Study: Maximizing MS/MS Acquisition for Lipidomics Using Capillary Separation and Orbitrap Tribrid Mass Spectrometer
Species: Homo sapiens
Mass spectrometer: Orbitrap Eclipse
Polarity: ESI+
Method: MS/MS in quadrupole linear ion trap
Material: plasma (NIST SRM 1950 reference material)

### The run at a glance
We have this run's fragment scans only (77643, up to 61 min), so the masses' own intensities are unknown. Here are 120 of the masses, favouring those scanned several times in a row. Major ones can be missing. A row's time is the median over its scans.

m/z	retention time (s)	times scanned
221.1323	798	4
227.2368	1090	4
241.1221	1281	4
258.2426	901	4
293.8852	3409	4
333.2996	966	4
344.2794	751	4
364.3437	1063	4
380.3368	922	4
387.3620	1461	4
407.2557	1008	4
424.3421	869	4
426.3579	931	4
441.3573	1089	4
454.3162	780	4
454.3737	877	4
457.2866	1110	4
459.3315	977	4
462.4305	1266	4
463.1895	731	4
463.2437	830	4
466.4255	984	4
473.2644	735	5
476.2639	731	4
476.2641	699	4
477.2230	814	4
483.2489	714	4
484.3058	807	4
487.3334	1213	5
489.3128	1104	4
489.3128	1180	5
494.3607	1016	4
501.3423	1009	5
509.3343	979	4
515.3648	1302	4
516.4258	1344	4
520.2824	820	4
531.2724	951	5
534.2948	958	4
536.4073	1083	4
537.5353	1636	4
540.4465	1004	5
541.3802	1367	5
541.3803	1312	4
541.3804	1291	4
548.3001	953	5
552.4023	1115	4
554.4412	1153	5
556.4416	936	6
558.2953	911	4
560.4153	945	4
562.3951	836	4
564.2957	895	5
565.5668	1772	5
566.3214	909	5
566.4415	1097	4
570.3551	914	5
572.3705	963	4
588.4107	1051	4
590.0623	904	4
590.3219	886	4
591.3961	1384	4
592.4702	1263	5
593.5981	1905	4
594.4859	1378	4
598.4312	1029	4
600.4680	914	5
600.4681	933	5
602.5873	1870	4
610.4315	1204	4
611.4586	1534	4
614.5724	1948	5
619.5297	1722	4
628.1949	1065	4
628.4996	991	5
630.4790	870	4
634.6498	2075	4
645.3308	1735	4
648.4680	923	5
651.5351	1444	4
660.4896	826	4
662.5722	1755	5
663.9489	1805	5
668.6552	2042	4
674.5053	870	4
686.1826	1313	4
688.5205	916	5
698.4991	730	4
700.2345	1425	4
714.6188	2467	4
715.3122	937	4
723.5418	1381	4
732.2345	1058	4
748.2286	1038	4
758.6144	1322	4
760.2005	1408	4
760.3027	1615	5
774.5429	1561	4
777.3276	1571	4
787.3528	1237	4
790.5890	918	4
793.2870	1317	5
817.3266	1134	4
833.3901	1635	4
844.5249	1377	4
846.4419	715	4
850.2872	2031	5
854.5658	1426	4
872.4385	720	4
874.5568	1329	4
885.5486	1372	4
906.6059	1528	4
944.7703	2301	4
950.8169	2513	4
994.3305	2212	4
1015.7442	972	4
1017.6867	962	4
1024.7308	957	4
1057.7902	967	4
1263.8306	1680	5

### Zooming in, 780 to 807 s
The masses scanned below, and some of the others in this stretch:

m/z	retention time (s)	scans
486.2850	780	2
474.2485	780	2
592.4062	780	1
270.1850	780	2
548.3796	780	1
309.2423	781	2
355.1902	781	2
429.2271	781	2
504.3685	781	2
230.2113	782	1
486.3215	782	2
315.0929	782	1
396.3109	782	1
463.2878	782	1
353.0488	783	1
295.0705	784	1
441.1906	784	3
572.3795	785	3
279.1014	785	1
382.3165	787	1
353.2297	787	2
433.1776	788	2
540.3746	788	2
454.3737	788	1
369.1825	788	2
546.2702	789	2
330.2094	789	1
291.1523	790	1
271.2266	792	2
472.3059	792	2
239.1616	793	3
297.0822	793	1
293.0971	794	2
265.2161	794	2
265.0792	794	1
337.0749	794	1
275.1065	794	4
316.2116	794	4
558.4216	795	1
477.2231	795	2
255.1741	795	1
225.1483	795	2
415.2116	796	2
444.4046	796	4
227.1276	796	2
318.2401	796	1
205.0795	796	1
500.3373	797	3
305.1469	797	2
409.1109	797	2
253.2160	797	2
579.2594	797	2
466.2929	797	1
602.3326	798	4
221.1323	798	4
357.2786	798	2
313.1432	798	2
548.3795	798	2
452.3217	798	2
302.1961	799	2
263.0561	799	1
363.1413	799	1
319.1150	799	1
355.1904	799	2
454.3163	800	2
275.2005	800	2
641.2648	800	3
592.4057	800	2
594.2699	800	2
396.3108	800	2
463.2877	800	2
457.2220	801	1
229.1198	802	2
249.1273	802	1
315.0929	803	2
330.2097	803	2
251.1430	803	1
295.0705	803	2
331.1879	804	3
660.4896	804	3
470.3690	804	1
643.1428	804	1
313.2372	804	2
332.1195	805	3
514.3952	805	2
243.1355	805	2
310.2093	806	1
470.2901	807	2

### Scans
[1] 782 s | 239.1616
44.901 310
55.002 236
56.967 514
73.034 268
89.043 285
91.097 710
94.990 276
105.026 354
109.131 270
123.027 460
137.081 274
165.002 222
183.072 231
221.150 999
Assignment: Mass differences fit H2O to 221.150. No formula scored well. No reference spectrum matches.

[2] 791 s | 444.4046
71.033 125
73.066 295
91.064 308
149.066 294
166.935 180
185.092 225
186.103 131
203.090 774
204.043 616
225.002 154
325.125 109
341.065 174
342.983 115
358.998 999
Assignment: Ion formula probably C26H54NO4+. Some main peaks are unassigned, so the spectrum may be mixed.

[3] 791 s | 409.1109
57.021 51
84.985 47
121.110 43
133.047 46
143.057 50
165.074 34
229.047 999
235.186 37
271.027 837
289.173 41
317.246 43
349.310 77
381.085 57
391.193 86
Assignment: Ion formula probably C17H22NaO10+.
Fragment ions:
229.047 C11H10NaO4+ (C6H12O6 lost)

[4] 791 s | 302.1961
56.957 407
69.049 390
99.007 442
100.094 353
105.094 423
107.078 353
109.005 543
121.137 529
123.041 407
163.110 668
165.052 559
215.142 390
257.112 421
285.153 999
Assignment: Ion formula probably C15H28NO5+. Some main peaks are unassigned, so the spectrum may be mixed.

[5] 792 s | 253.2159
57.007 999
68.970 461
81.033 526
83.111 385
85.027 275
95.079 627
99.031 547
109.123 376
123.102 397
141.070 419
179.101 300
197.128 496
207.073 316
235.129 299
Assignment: No formula scored well. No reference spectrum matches.

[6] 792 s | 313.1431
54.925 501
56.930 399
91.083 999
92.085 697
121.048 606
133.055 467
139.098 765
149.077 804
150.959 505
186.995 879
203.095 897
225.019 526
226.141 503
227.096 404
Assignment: Ion formula probably C19H21O4+. This scan alone may not settle the call. Some main peaks are unassigned, so the spectrum may be mixed.

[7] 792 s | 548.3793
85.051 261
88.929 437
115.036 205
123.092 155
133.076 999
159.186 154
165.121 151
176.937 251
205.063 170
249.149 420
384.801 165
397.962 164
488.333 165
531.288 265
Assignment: No formula scored well. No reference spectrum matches.

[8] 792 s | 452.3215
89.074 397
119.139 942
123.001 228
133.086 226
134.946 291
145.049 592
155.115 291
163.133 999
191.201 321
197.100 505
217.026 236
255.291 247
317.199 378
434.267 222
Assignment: No formula scored well. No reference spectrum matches.

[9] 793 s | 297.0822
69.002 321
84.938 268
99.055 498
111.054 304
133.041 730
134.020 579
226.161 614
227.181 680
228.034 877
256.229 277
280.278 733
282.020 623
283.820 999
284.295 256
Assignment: No formula scored well. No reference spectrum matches.

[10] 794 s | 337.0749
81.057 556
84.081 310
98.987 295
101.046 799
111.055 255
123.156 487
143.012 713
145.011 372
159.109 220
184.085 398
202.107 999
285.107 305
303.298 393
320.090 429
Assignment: No formula scored well. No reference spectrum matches.

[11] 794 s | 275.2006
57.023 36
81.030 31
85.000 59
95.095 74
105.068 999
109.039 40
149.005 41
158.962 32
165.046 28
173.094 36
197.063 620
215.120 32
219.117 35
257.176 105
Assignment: Ion formula probably C18H27O2+. Some main peaks are unassigned, so the spectrum may be mixed.

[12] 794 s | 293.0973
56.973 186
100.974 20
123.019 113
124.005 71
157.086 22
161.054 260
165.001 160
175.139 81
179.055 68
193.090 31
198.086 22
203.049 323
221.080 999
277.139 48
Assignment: Ion formula C19H14FO2+; adduct and structure open. This scan alone may not settle the call. Some main peaks are unassigned, so the spectrum may be mixed.

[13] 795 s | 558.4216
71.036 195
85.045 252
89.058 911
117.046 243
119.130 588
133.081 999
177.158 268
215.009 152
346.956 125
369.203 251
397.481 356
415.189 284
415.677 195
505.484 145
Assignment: Ion formula probably C27H60NO10+. Some main peaks are unassigned, so the spectrum may be mixed.

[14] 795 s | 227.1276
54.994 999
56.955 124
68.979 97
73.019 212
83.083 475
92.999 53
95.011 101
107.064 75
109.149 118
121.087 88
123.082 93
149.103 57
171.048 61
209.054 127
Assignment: Ion formula C12H19O4+; adduct and structure open. This scan alone may not settle the call. Some main peaks are unassigned, so the spectrum may be mixed.

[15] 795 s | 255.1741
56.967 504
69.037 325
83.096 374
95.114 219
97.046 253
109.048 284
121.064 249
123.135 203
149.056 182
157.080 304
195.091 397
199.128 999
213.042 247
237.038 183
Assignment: No formula scored well. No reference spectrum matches.

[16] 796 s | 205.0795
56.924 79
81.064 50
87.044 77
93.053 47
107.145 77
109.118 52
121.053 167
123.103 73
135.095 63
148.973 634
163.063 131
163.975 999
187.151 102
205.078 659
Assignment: Ion formula probably C11H13N2S+. This scan alone may not settle the call. Some main peaks are unassigned, so the spectrum may be mixed.

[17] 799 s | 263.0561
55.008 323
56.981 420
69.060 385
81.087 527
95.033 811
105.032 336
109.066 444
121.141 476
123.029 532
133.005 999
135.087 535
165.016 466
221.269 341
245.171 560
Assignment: No formula scored well. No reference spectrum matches.

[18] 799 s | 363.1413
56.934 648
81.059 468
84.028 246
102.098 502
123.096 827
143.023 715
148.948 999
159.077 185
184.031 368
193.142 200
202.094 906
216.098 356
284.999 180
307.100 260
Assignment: Ion formula probably C17H24NaO7+. This ion alone may not settle the call. Some main peaks are unassigned, so the spectrum may be mixed.

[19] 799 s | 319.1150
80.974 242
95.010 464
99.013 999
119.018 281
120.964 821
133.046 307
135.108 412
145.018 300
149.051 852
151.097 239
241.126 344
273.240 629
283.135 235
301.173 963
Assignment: Ion formula probably C15H20NaO6+. Some main peaks are unassigned, so the spectrum may be mixed.

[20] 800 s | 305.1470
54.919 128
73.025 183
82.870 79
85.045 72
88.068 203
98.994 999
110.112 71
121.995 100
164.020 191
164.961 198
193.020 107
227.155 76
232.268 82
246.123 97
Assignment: Ion formula probably C14H22N2NaO4+. This ion alone may not settle the call.

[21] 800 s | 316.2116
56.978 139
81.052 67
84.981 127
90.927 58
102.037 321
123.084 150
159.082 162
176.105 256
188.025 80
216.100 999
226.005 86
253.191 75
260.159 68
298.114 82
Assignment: Ion formula probably C16H30NO5+. This scan alone may not settle the call.

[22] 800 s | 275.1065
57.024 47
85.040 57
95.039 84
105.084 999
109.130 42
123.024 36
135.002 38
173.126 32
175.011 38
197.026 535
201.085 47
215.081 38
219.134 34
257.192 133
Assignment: Ion formula C19H15O2+; adduct and structure open. This scan alone may not settle the call. Some main peaks are unassigned, so the spectrum may be mixed.

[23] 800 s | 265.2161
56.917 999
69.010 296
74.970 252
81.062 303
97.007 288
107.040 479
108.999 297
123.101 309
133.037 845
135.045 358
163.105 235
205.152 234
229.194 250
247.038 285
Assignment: Mass differences fit 2 H2O to 229.194. No formula scored well. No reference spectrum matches.

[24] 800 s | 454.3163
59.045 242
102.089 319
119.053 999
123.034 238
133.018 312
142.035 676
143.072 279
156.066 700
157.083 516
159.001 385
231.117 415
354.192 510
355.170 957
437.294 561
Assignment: Ion formula probably C25H44NO6+. This scan alone may not settle the call. Some main peaks are unassigned, so the spectrum may be mixed.

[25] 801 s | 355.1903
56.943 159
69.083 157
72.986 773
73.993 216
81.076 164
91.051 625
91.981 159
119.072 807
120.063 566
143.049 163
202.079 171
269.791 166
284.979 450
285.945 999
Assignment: Reads as siloxane background ion. This scan alone may not settle the call.

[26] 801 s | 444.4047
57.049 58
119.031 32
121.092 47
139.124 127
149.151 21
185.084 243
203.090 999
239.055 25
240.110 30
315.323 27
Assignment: Ion formula C26H54NO4+; adduct and structure open. This scan alone may not settle the call. Some main peaks are unassigned, so the spectrum may be mixed.

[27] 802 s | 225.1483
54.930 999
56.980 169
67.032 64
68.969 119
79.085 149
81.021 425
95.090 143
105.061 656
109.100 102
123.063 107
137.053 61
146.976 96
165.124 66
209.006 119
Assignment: Ion formula probably C13H21O3+. The call may need more than this one scan.

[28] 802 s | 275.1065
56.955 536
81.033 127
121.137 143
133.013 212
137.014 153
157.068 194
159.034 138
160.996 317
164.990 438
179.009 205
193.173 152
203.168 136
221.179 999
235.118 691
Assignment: Ion formula C19H15O2+; adduct and structure open. This scan alone may not settle the call. Some main peaks are unassigned, so the spectrum may be mixed.

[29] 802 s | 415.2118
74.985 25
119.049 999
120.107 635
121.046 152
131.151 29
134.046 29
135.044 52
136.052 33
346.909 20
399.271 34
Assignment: Ion formula probably C24H31O6+.
Fragment ions:
135.044 C8H7O2+
119.049 C8H7O+
Chance of each structure for C24H30O6 [M+H]+:
Cc1cccc(C(=O)OOC(C)(C)CCC(C)(C)OOC(=O)c2cccc(C)c2)c1 0.11
none of these 0.89

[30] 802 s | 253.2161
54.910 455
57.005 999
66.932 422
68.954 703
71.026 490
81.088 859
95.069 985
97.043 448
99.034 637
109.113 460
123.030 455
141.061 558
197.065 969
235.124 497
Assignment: Ion formula probably C16H29O2+. Some main peaks are unassigned, so the spectrum may be mixed.

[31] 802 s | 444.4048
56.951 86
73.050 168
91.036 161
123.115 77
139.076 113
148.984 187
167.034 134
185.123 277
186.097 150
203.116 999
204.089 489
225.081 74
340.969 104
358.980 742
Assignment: Ion formula C26H54NO4+; adduct and structure open. This scan alone may not settle the call. Some main peaks are unassigned, so the spectrum may be mixed.

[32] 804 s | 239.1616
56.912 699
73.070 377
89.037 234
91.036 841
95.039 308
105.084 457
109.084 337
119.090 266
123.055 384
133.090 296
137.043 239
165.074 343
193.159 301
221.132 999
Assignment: No formula scored well. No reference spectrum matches.

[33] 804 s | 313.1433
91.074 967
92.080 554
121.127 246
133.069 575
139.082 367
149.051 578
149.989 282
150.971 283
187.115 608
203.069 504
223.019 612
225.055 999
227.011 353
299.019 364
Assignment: Likely formula C19H20O4 ([M+H]+, ion C19H21O4+). Some main peaks are unassigned, so the spectrum may be mixed.

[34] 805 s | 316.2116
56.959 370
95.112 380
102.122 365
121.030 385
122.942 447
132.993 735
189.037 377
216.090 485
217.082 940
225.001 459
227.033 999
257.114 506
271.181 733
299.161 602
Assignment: Ion formula probably C16H30NO5+. This scan alone may not settle the call. Some main peaks are unassigned, so the spectrum may be mixed.

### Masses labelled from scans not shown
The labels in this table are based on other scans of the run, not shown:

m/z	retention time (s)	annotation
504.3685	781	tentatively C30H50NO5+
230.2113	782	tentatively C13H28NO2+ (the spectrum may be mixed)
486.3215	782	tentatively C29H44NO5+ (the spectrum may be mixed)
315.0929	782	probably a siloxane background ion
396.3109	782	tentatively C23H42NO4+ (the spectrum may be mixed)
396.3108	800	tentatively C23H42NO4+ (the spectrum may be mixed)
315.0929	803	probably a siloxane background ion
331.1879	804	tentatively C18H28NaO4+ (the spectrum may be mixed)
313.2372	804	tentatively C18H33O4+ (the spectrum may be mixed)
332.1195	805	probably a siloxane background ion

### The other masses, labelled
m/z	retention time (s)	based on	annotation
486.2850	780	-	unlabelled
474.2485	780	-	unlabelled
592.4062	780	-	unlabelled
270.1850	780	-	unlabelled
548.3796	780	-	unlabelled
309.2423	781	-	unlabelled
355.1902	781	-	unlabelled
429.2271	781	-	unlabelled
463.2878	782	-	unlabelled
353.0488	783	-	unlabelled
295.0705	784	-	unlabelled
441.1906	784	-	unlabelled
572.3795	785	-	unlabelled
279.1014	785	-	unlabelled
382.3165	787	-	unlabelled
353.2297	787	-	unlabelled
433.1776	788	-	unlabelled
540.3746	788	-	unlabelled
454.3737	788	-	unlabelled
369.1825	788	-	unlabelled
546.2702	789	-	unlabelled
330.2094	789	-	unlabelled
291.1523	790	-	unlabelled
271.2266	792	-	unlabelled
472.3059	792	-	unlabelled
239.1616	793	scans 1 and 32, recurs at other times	unlabelled (perhaps background, or a peak's tail)
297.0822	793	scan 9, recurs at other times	unlabelled (perhaps background, or a peak's tail)
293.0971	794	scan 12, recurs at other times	probably C19H14FO2+ (the spectrum may be mixed) (perhaps background, or a peak's tail)
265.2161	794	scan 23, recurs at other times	unlabelled (perhaps background, or a peak's tail)
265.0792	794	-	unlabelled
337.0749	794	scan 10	unlabelled
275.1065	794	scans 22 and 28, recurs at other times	probably C19H15O2+ (the spectrum may be mixed) (perhaps background, or a peak's tail)
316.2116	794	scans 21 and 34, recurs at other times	tentatively C16H30NO5+ (perhaps background, or a peak's tail)
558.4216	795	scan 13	tentatively C27H60NO10+ (the spectrum may be mixed)
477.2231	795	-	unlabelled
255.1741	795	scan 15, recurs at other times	unlabelled (perhaps background, or a peak's tail)
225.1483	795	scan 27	tentatively C13H21O3+
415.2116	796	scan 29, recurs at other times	tentatively C24H31O6+ (perhaps background, or a peak's tail)
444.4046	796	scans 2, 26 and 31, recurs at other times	tentatively C26H54NO4+ (the spectrum may be mixed) (perhaps background, or a peak's tail)
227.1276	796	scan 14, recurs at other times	probably C12H19O4+ (the spectrum may be mixed) (perhaps background, or a peak's tail)
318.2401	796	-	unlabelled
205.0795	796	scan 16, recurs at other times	tentatively C11H13N2S+ (the spectrum may be mixed) (perhaps background, or a peak's tail)
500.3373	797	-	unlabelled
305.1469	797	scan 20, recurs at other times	tentatively C14H22N2NaO4+ (perhaps background, or a peak's tail)
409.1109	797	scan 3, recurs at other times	tentatively C17H22NaO10+ (perhaps background, or a peak's tail)
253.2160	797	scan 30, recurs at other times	tentatively C16H29O2+ (the spectrum may be mixed) (perhaps background, or a peak's tail)
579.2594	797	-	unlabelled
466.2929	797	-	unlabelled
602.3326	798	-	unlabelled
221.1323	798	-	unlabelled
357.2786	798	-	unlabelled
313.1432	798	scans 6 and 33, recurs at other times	probably C19H20O4 [M+H]+ (the spectrum may be mixed) (perhaps background, or a peak's tail)
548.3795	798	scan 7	unlabelled
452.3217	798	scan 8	unlabelled
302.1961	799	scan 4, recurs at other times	tentatively C15H28NO5+ (the spectrum may be mixed) (perhaps background, or a peak's tail)
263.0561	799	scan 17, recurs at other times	unlabelled (perhaps background, or a peak's tail)
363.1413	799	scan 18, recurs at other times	tentatively C17H24NaO7+ (the spectrum may be mixed) (perhaps background, or a peak's tail)
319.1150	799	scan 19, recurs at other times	tentatively C15H20NaO6+ (the spectrum may be mixed) (perhaps background, or a peak's tail)
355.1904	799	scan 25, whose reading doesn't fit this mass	unlabelled
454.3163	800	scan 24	tentatively C25H44NO6+ (the spectrum may be mixed)
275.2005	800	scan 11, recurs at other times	tentatively C18H27O2+ (the spectrum may be mixed) (perhaps background, or a peak's tail)
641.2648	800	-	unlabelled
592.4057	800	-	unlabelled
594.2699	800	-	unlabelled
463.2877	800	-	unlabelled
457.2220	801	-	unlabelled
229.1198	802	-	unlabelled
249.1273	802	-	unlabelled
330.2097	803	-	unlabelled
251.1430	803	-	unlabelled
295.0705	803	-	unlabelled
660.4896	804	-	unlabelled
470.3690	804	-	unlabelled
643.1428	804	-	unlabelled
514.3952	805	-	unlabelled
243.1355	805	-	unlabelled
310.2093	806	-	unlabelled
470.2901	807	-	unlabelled